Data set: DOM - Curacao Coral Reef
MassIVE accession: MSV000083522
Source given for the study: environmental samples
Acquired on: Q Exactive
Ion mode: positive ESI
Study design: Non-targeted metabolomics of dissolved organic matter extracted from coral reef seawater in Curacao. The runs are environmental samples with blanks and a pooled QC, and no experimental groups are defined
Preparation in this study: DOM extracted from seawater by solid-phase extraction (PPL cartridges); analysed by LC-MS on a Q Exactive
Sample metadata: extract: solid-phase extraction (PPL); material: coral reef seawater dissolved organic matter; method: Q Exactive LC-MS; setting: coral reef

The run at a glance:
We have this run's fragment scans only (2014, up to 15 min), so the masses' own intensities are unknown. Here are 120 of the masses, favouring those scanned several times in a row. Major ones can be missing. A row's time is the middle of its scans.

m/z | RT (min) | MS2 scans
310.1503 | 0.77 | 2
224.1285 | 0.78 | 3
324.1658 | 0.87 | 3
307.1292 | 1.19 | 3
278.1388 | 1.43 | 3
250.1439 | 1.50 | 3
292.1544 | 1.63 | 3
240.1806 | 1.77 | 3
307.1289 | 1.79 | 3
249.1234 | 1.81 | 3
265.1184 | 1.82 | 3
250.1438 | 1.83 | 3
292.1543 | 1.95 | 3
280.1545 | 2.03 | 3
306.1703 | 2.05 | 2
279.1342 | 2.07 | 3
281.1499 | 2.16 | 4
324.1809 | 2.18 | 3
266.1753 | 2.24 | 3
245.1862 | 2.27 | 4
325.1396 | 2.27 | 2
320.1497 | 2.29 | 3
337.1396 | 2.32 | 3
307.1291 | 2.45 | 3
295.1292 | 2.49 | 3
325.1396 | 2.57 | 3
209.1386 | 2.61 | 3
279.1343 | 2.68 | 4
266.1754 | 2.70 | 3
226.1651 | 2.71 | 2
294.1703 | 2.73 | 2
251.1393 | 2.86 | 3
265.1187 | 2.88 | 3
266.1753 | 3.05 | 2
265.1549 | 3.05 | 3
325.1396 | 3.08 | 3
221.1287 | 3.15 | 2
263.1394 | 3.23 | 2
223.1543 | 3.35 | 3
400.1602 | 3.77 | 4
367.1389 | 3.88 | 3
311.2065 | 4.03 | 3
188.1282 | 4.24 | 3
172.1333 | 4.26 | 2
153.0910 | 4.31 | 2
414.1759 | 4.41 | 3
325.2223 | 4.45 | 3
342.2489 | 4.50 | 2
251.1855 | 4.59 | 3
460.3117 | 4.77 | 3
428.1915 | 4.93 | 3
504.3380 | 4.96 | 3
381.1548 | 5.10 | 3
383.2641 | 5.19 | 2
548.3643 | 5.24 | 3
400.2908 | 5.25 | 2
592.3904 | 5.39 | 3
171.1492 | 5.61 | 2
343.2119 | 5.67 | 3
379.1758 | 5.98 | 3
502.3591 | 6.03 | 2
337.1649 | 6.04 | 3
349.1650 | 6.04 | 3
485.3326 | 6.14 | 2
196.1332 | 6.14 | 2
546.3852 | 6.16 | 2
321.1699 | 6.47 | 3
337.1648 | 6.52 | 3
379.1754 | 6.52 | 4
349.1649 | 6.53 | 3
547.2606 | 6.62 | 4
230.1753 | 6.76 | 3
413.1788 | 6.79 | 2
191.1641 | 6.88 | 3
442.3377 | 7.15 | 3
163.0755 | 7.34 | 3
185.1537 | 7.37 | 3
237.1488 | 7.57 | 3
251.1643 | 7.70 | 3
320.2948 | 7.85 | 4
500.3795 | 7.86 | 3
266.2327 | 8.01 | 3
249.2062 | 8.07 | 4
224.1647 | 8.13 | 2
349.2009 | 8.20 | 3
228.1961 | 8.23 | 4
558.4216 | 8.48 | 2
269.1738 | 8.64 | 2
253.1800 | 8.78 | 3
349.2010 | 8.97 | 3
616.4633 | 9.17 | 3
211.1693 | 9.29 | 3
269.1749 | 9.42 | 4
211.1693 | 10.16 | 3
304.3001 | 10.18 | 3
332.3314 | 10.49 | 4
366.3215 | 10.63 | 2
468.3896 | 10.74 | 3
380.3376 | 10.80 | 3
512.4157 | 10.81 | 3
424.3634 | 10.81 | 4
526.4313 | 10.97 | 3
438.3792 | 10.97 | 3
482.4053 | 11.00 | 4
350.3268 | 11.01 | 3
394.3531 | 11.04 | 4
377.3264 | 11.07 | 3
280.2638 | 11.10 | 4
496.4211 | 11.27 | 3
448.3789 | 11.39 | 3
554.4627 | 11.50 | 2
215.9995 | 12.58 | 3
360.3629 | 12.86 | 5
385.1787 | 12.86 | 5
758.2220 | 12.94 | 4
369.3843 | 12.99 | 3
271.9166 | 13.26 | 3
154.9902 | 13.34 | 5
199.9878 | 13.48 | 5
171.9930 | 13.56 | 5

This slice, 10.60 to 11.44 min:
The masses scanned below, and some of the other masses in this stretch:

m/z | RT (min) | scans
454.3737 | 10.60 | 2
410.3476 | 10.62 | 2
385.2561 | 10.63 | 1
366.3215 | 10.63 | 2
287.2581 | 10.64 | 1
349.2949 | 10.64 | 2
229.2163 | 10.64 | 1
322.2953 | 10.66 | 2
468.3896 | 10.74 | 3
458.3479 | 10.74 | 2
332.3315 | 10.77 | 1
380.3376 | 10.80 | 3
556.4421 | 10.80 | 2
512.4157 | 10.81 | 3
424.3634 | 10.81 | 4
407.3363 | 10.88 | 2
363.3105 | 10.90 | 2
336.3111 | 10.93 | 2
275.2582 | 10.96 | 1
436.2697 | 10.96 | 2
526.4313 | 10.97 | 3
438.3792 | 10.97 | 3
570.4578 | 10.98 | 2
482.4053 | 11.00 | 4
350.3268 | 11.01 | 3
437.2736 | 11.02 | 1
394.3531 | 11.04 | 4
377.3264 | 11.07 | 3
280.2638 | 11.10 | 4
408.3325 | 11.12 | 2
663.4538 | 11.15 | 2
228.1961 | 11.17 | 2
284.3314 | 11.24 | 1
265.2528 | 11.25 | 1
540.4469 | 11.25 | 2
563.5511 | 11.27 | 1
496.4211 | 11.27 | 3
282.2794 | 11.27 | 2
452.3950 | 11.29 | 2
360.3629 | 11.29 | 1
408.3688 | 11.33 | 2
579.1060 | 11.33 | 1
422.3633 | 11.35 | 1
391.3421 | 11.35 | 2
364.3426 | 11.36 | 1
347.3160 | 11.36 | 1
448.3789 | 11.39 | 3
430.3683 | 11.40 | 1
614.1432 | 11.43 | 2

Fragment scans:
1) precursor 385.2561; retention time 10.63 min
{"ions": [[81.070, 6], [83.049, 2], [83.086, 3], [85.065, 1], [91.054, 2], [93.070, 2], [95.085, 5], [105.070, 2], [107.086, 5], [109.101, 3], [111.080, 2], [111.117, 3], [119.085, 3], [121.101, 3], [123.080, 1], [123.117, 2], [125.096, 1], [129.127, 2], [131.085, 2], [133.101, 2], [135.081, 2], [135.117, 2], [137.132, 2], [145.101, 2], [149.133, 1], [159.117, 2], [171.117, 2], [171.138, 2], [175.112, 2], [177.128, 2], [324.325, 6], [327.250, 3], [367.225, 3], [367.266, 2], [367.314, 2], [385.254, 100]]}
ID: Best ion formula, uncertain: C19H38NaO6+. This ion alone may not settle the call. Estimated probability 0.73.
Fragment ions: 385.254 precursor; 327.250 C17H36NaO4+ (C2H2O2 lost); 177.128 C12H17O+; 175.112 C12H15O+; 171.138 C10H19O2+; 171.117 C13H15+; 159.117 C12H15+; 149.133 C11H17+; 145.101 C11H13+; 137.132 C10H17+; 135.117 C10H15+; 135.081 C9H11O+; 133.101 C10H13+; 131.085 C10H11+; 129.127 C8H17O+; 125.096 C8H13O+; 123.117 C9H15+; 123.080 C8H11O+; 121.101 C9H13+; 119.085 C9H11+; 111.117 C8H15+; 111.080 C7H11O+; 109.101 C8H13+; 107.086 C8H11+; 105.070 C8H9+; 95.085 C7H11+; 93.070 C7H9+; 91.054 C7H7+; 85.065 C5H9O+; 83.086 C6H11+; 83.049 C5H7O+; 81.070 C6H9+

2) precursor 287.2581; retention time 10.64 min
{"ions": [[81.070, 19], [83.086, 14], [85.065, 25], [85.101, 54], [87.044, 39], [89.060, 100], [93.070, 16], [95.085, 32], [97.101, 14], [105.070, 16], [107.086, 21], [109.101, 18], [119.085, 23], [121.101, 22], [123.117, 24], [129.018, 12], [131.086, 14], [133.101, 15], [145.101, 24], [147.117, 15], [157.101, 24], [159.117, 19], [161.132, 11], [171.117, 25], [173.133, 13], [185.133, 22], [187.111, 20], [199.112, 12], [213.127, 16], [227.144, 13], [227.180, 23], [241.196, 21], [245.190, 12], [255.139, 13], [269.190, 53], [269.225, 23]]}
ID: Best ion formula, uncertain: C17H35O3+. Estimated probability 0.58.
Fragment ions: 147.117 C11H15+; 133.101 C10H13+; 123.117 C9H15+; 121.101 C9H13+; 119.085 C9H11+; 109.101 C8H13+; 107.086 C8H11+; 105.070 C8H9+; 97.101 C7H13+; 95.085 C7H11+; 93.070 C7H9+; 87.044 C4H7O2+; 85.101 C6H13+; 85.065 C5H9O+; 83.086 C6H11+; 81.070 C6H9+

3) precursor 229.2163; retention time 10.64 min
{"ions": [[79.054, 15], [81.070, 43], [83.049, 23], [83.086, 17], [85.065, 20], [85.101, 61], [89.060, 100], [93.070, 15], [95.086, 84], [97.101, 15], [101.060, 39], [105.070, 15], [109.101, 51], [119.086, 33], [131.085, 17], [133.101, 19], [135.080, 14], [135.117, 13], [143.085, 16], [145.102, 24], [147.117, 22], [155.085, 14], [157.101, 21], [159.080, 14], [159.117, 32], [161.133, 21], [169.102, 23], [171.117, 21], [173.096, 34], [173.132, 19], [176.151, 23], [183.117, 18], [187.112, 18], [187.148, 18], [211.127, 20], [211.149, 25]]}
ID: C14H29O2+; most likely C14H28O2 as [M+H]+. No structure assigned.

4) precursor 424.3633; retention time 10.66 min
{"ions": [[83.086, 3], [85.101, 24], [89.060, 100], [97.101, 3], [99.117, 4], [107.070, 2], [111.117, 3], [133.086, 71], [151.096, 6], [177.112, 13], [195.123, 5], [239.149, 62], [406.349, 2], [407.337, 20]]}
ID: Likely Laureth-5, CCCCCCCCCCCCOCCOCCOCCOCCOCCO or a close isomer (C22H46O6, [M+NH4]+). Estimated probability 0.82.
Fragment ions: 407.337 C22H47O6+ (NH3 lost); 239.149 C10H23O6+; 195.123 C8H19O5+; 151.096 C6H15O4+; 85.101 C6H13+

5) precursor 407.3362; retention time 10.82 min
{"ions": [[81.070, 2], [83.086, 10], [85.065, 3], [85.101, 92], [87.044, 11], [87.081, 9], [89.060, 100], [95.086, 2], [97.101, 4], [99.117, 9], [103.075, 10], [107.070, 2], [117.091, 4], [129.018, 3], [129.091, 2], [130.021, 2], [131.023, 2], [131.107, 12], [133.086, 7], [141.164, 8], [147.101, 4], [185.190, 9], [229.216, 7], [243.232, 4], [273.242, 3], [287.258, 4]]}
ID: Comes out with scan 4, and the two masses fit one molecule, C22H46O6, as [M+NH4]+ there and [M+H]+ here. Tentatively Laureth-5, CCCCCCCCCCCCOCCOCCOCCOCCOCCO or a related isomer (C22H46O6, [M+H]+). Estimated probability 0.50. Class: Organooxygen compounds.
Fragment ions: 243.232 C15H31O2+; 229.216 C14H29O2+; 185.190 C12H25O+; 141.164 C10H21+; 131.107 C7H15O2+; 117.091 C6H13O2+; 103.075 C5H11O2+; 99.117 C7H15+; 87.081 C5H11O+; 87.044 C4H7O2+; 85.101 C6H13+; 83.086 C6H11+

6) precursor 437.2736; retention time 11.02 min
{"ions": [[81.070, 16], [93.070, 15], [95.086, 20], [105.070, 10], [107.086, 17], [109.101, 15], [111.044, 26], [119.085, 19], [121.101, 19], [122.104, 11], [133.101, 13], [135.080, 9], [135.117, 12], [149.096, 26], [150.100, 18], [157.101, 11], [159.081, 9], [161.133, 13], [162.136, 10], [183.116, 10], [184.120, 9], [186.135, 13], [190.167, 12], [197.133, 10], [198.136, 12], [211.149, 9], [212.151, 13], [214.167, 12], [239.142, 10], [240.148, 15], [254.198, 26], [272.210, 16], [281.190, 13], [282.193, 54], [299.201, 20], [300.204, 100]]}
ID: Low-mass fragments fit 161.133 C12H17+, 157.101 C12H13+, 149.096 C10H13O+, 135.117 C10H15+, 135.080 C9H11O+, 133.101 C10H13+, 121.101 C9H13+, 119.085 C9H11+, 111.044 C6H7O2+, 109.101 C8H13+, 107.086 C8H11+, 105.070 C8H9+, 95.086 C7H11+, 93.070 C7H9+, 81.070 C6H9+. No confident formula. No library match.

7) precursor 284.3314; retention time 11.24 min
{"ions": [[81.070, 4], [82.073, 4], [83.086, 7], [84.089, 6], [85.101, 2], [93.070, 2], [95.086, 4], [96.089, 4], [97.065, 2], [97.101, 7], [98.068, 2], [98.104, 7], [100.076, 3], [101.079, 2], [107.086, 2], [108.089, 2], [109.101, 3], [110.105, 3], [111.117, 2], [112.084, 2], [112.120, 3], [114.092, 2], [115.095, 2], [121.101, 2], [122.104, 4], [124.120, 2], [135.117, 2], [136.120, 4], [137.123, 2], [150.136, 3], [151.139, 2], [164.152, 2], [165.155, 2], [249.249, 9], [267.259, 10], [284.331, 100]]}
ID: Low-mass fragments fit 85.101 C6H13+, 83.086 C6H11+, 81.070 C6H9+. No confident formula. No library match.

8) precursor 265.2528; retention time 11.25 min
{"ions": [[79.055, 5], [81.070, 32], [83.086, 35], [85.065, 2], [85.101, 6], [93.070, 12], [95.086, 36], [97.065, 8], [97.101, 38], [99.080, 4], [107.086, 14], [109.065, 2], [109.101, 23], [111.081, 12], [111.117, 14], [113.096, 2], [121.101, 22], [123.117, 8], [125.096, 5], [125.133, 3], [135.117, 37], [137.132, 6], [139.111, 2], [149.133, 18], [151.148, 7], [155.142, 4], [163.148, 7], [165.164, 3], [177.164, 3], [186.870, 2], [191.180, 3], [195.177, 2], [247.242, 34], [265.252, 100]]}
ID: Ion formula C18H33O+; adduct and structure open. Estimated probability 1.00. Class: Fatty Acyls.
Fragment ions: 265.252 precursor; 247.242 C18H31+ (H2O lost); 191.180 C14H23+ (C4H10O lost); 177.164 C13H21+ (C5H12O lost); 165.164 C12H21+; 163.148 C12H19+; 155.142 C10H19O+; 151.148 C11H19+; 149.133 C11H17+; 139.111 C9H15O+; 137.132 C10H17+; 135.117 C10H15+; 125.133 C9H17+; 125.096 C8H13O+; 123.117 C9H15+; 121.101 C9H13+; 113.096 C7H13O+; 111.117 C8H15+; 111.081 C7H11O+; 109.101 C8H13+; 109.065 C7H9O+; 107.086 C8H11+; 99.080 C6H11O+; 97.101 C7H13+; 97.065 C6H9O+; 95.086 C7H11+; 93.070 C7H9+; 85.101 C6H13+; 85.065 C5H9O+; 83.086 C6H11+; 81.070 C6H9+; 79.055 C6H7+

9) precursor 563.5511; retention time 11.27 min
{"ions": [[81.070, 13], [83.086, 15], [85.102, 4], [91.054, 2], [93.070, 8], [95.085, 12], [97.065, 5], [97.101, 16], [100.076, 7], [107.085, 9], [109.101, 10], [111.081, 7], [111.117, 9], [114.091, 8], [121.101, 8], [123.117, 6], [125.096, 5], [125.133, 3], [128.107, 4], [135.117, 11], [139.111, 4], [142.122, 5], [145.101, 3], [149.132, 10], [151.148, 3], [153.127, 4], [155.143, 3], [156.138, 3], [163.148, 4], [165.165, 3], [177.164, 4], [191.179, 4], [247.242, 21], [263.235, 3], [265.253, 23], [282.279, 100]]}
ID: Ion formula C36H71N2O2+; adduct and structure open. Estimated probability 1.00.
Fragment ions: 282.279 C18H36NO+; 265.253 C18H33O+; 247.242 C18H31+; 191.179 C14H23+; 177.164 C13H21+; 163.148 C12H19+; 153.127 C10H17O+; 149.132 C11H17+; 142.122 C8H16NO+; 135.117 C10H15+; 125.096 C8H13O+; 123.117 C9H15+; 121.101 C9H13+; 114.091 C6H12NO+; 111.117 C8H15+; 111.081 C7H11O+; 109.101 C8H13+; 107.085 C8H11+; 100.076 C5H10NO+; 97.101 C7H13+; 97.065 C6H9O+; 95.085 C7H11+; 93.070 C7H9+; 85.102 C6H13+; 83.086 C6H11+; 81.070 C6H9+

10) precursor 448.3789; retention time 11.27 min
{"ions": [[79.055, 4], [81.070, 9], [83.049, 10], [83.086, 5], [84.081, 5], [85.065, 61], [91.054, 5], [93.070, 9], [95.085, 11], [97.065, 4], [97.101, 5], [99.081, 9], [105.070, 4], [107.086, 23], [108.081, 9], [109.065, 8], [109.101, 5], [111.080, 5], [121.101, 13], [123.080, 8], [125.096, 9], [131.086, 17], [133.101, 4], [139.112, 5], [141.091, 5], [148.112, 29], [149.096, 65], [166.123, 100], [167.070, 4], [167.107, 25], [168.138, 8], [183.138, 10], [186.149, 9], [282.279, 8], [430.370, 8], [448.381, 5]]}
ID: Ion formula C28H50NO3+; adduct and structure open. Estimated probability 0.99.
Fragment ions: 448.381 precursor; 282.279 C18H36NO+; 186.149 C10H20NO2+; 183.138 C11H19O2+; 168.138 C10H18NO+; 167.107 C10H15O2+; 166.123 C10H16NO+; 149.096 C10H13O+; 148.112 C10H14N+; 141.091 C8H13O2+; 139.112 C9H15O+; 133.101 C10H13+; 131.086 C10H11+; 125.096 C8H13O+; 123.080 C8H11O+; 121.101 C9H13+; 111.080 C7H11O+; 109.101 C8H13+; 109.065 C7H9O+; 108.081 C7H10N+; 107.086 C8H11+; 99.081 C6H11O+; 97.101 C7H13+; 95.085 C7H11+; 93.070 C7H9+; 91.054 C7H7+; 85.065 C5H9O+; 84.081 C5H10N+; 83.086 C6H11+; 83.049 C5H7O+; 81.070 C6H9+; 79.055 C6H7+

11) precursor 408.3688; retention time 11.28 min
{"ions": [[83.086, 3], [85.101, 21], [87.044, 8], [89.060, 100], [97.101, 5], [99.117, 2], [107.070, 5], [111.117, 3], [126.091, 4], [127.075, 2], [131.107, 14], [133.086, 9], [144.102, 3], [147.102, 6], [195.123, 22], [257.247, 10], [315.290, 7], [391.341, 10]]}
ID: C22H50NO5+; most likely C22H46O5 as [M+NH4]+. No structure assigned. Estimated probability 0.98. Class: Organooxygen compounds.
Ranked candidates for C22H46O5 [M+NH4]+: CCCCCCCCCCCCOCCOCCOCC(C)OCC(C)O (in silico) 5%; 2-[2-[2-(2-tetradecoxyethoxy)ethoxy]ethoxy]ethanol, CCCCCCCCCCCCCCOCCOCCOCCOCCO 5%; something else 90%
Fragment ions: 391.341 C22H47O5+ (NH3 lost); 315.290 C19H39O3+; 195.123 C8H19O5+; 147.102 C7H15O3+; 131.107 C7H15O2+; 107.070 C4H11O3+; 97.101 C7H13+; 87.044 C4H7O2+; 85.101 C6H13+

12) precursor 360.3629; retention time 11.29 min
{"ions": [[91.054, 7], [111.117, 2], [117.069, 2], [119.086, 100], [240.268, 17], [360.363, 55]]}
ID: Ion formula C25H46N+; adduct and structure open. Estimated probability 1.00.
Fragment ions: 360.363 precursor; 240.268 C16H34N+; 119.086 C9H11+; 91.054 C7H7+

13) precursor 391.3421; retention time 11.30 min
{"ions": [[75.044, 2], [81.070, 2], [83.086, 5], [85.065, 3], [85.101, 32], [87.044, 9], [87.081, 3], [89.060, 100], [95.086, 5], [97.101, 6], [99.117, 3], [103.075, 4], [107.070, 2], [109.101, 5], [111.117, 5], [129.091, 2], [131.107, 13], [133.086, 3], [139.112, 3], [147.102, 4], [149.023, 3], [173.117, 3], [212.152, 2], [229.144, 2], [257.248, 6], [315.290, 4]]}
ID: Appears at about the same time as scan 11, and together they fit one molecule, C22H46O5, as [M+NH4]+ there and [M+H]+ here. That would make the ion C22H47O5+.
Ranked candidates for C22H46O5 [M+H]+: CCCCCCCCCCCCOCCOCCOCC(C)OCC(C)O (in silico) 13%; CCCCCCCCCCCCOCC(C)OCC(C)OCCOCCO 11%; something else 76%
Fragment ions: 315.290 C19H39O3+ (C3H8O2 lost); 257.248 C16H33O2+; 131.107 C7H15O2+; 111.117 C8H15+; 109.101 C8H13+; 103.075 C5H11O2+; 97.101 C7H13+; 95.086 C7H11+; 87.044 C4H7O2+; 85.101 C6H13+; 83.086 C6H11+

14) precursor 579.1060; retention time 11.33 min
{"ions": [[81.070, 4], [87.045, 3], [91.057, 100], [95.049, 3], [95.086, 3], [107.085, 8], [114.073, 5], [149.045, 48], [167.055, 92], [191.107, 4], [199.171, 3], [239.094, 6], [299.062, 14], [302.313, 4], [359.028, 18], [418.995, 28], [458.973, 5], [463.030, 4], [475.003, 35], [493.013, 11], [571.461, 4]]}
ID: Reads as siloxane background ion. Estimated probability 0.95.

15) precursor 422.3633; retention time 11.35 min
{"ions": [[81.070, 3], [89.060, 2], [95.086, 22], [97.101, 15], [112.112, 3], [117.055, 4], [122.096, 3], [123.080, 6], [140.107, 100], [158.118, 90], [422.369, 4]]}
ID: Level 3: related to FA 18:1 amide of gamma-aminobutyric acid, with +C4H6 (+54.0470 Da). Likely C26H47NO3, observed as [M+H]+. The scaffold is a hypothesis.
Fragment ions: 158.118 C8H16NO2+; 140.107 C8H14NO+; 123.080 C8H11O+; 97.101 C7H13+; 95.086 C7H11+; 81.070 C6H9+

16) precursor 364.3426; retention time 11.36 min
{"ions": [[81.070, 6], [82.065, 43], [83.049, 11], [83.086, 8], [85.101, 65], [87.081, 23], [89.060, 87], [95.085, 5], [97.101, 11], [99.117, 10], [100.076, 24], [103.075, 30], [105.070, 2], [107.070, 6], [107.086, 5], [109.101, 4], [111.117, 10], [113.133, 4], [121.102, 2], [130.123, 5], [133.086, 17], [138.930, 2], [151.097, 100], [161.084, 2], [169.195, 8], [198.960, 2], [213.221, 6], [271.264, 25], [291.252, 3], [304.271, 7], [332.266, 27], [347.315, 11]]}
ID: Ion formula C20H46NO4+; adduct and structure open. Estimated probability 0.98.
Fragment ions: 347.315 C20H43O4+ (NH3 lost); 271.264 C17H35O2+; 169.195 C12H25+; 151.097 C6H15O4+; 111.117 C8H15+; 107.086 C8H11+; 107.070 C4H11O3+; 103.075 C5H11O2+; 99.117 C7H15+; 97.101 C7H13+; 95.085 C7H11+; 87.081 C5H11O+; 85.101 C6H13+; 83.086 C6H11+; 83.049 C5H7O+; 81.070 C6H9+

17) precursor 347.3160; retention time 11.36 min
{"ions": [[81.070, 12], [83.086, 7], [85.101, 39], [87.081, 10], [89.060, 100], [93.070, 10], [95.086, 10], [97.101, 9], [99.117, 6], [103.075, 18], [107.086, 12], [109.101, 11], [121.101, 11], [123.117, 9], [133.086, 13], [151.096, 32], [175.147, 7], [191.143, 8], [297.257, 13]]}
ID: Ion formula C20H43O4+; adduct and structure open. Estimated probability 1.00. Class: Organooxygen compounds.
Fragment ions: 175.147 C13H19+; 151.096 C6H15O4+; 123.117 C9H15+; 121.101 C9H13+; 109.101 C8H13+; 107.086 C8H11+; 103.075 C5H11O2+; 99.117 C7H15+; 97.101 C7H13+; 95.086 C7H11+; 93.070 C7H9+; 87.081 C5H11O+; 85.101 C6H13+; 83.086 C6H11+; 81.070 C6H9+

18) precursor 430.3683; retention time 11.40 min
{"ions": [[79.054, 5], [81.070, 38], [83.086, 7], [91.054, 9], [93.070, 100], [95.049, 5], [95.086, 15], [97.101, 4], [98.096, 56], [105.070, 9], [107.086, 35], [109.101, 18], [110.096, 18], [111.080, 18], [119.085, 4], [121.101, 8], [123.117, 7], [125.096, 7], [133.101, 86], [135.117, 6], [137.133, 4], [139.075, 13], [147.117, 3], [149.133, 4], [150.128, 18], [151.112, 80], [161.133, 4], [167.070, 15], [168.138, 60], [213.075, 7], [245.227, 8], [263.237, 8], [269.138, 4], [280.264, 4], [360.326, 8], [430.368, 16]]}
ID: Ion formula C28H48NO2+; adduct and structure open. Estimated probability 1.00.
Fragment ions: 430.368 precursor; 360.326 C24H42NO+ (C4H6O lost); 263.237 C18H31O+; 245.227 C18H29+; 168.138 C10H18NO+; 151.112 C10H15O+; 150.128 C10H16N+; 139.075 C8H11O2+; 135.117 C10H15+; 133.101 C10H13+; 125.096 C8H13O+; 123.117 C9H15+; 121.101 C9H13+; 111.080 C7H11O+; 110.096 C7H12N+; 109.101 C8H13+; 107.086 C8H11+; 105.070 C8H9+; 98.096 C6H12N+; 97.101 C7H13+; 95.086 C7H11+; 95.049 C6H7O+; 93.070 C7H9+; 91.054 C7H7+; 83.086 C6H11+; 81.070 C6H9+; 79.054 C6H7+

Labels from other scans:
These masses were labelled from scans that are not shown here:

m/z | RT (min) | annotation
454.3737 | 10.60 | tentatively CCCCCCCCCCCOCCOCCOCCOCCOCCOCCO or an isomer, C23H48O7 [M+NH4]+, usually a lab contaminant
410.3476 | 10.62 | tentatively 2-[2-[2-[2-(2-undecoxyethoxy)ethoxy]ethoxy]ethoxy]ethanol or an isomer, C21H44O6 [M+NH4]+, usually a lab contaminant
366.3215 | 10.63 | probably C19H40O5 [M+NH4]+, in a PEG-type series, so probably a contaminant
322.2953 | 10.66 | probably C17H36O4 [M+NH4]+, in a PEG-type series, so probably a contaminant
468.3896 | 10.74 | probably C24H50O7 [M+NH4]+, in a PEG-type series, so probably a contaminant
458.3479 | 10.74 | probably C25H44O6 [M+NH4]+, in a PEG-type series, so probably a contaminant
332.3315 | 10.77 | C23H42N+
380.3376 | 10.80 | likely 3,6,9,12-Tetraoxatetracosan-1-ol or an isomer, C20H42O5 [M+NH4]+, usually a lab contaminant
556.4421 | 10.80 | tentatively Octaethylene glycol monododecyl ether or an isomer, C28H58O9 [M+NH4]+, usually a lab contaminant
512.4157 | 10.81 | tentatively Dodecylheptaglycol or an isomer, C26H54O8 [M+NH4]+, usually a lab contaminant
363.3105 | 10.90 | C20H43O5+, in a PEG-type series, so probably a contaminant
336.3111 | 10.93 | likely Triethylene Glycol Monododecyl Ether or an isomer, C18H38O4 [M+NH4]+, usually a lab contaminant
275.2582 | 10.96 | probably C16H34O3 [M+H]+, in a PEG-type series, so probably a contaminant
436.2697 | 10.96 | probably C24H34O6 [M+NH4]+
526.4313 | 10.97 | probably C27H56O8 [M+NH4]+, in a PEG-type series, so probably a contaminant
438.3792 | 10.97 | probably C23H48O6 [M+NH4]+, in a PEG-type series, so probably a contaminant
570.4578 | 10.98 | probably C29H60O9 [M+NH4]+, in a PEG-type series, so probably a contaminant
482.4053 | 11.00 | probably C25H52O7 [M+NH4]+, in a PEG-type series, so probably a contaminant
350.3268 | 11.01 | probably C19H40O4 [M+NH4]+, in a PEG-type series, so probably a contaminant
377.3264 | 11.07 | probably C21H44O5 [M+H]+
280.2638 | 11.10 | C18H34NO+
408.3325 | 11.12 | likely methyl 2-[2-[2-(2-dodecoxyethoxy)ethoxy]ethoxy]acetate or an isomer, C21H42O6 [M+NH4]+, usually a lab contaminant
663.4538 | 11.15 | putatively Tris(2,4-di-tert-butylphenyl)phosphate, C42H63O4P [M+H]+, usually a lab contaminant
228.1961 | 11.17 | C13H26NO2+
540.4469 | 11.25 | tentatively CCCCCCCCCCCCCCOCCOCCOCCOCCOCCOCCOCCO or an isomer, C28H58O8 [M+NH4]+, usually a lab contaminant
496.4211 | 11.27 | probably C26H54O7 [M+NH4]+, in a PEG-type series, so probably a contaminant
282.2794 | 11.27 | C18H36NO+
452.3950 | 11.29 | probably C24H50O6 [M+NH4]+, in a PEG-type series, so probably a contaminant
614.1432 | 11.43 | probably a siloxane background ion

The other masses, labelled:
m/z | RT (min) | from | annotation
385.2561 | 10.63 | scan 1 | tentatively C19H38NaO6+
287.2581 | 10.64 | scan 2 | tentatively C17H35O3+
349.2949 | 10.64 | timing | probably [M+H]+ of the molecule that gives 366.3215 (C19H40O5), in a PEG-type series, so probably a contaminant
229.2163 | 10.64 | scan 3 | probably C14H28O2 [M+H]+
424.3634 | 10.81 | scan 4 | likely Laureth-5 or an isomer, C22H46O6 [M+NH4]+, usually a lab contaminant
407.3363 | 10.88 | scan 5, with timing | probably [M+H]+ of the molecule that gives 424.3634 (likely Laureth-5 or an isomer), usually a lab contaminant
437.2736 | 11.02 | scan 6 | no label
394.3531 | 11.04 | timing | probably [M+NH4]+ of the molecule that gives 377.3264 (C21H44O5)
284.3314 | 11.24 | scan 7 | no label
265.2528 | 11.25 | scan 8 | C18H33O+
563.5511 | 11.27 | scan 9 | C36H71N2O2+
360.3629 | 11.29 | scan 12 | C25H46N+
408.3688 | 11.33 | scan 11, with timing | probably [M+NH4]+ of the molecule that gives 391.3421 (C22H46O5)
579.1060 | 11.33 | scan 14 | probably a siloxane background ion
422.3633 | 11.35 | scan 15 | probably C26H47NO3 [M+H]+
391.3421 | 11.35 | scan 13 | probably C22H46O5 [M+H]+
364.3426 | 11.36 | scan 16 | C20H46NO4+, in a PEG-type series, so probably a contaminant
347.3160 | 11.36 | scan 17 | C20H43O4+
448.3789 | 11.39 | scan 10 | C28H50NO3+
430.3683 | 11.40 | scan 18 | C28H48NO2+

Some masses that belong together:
- At 10.63 min, 2 masses probably come from one molecule, C19H40O5, in a PEG-type series, so probably a contaminant: 366.3215 [M+NH4]+ and 349.2949 [M+H]+.
- At 10.81 min, 2 masses probably come from one molecule, likely Laureth-5 or an isomer (C22H46O6), usually a lab contaminant: 424.3634 [M+NH4]+ and 407.3363 [M+H]+.
- At 11.07 min, 2 masses probably come from one molecule, C21H44O5: 377.3264 [M+H]+ and 394.3531 [M+NH4]+.
- At 11.35 min, 2 masses probably come from one molecule, C22H46O5: 391.3421 [M+H]+ and 408.3688 [M+NH4]+.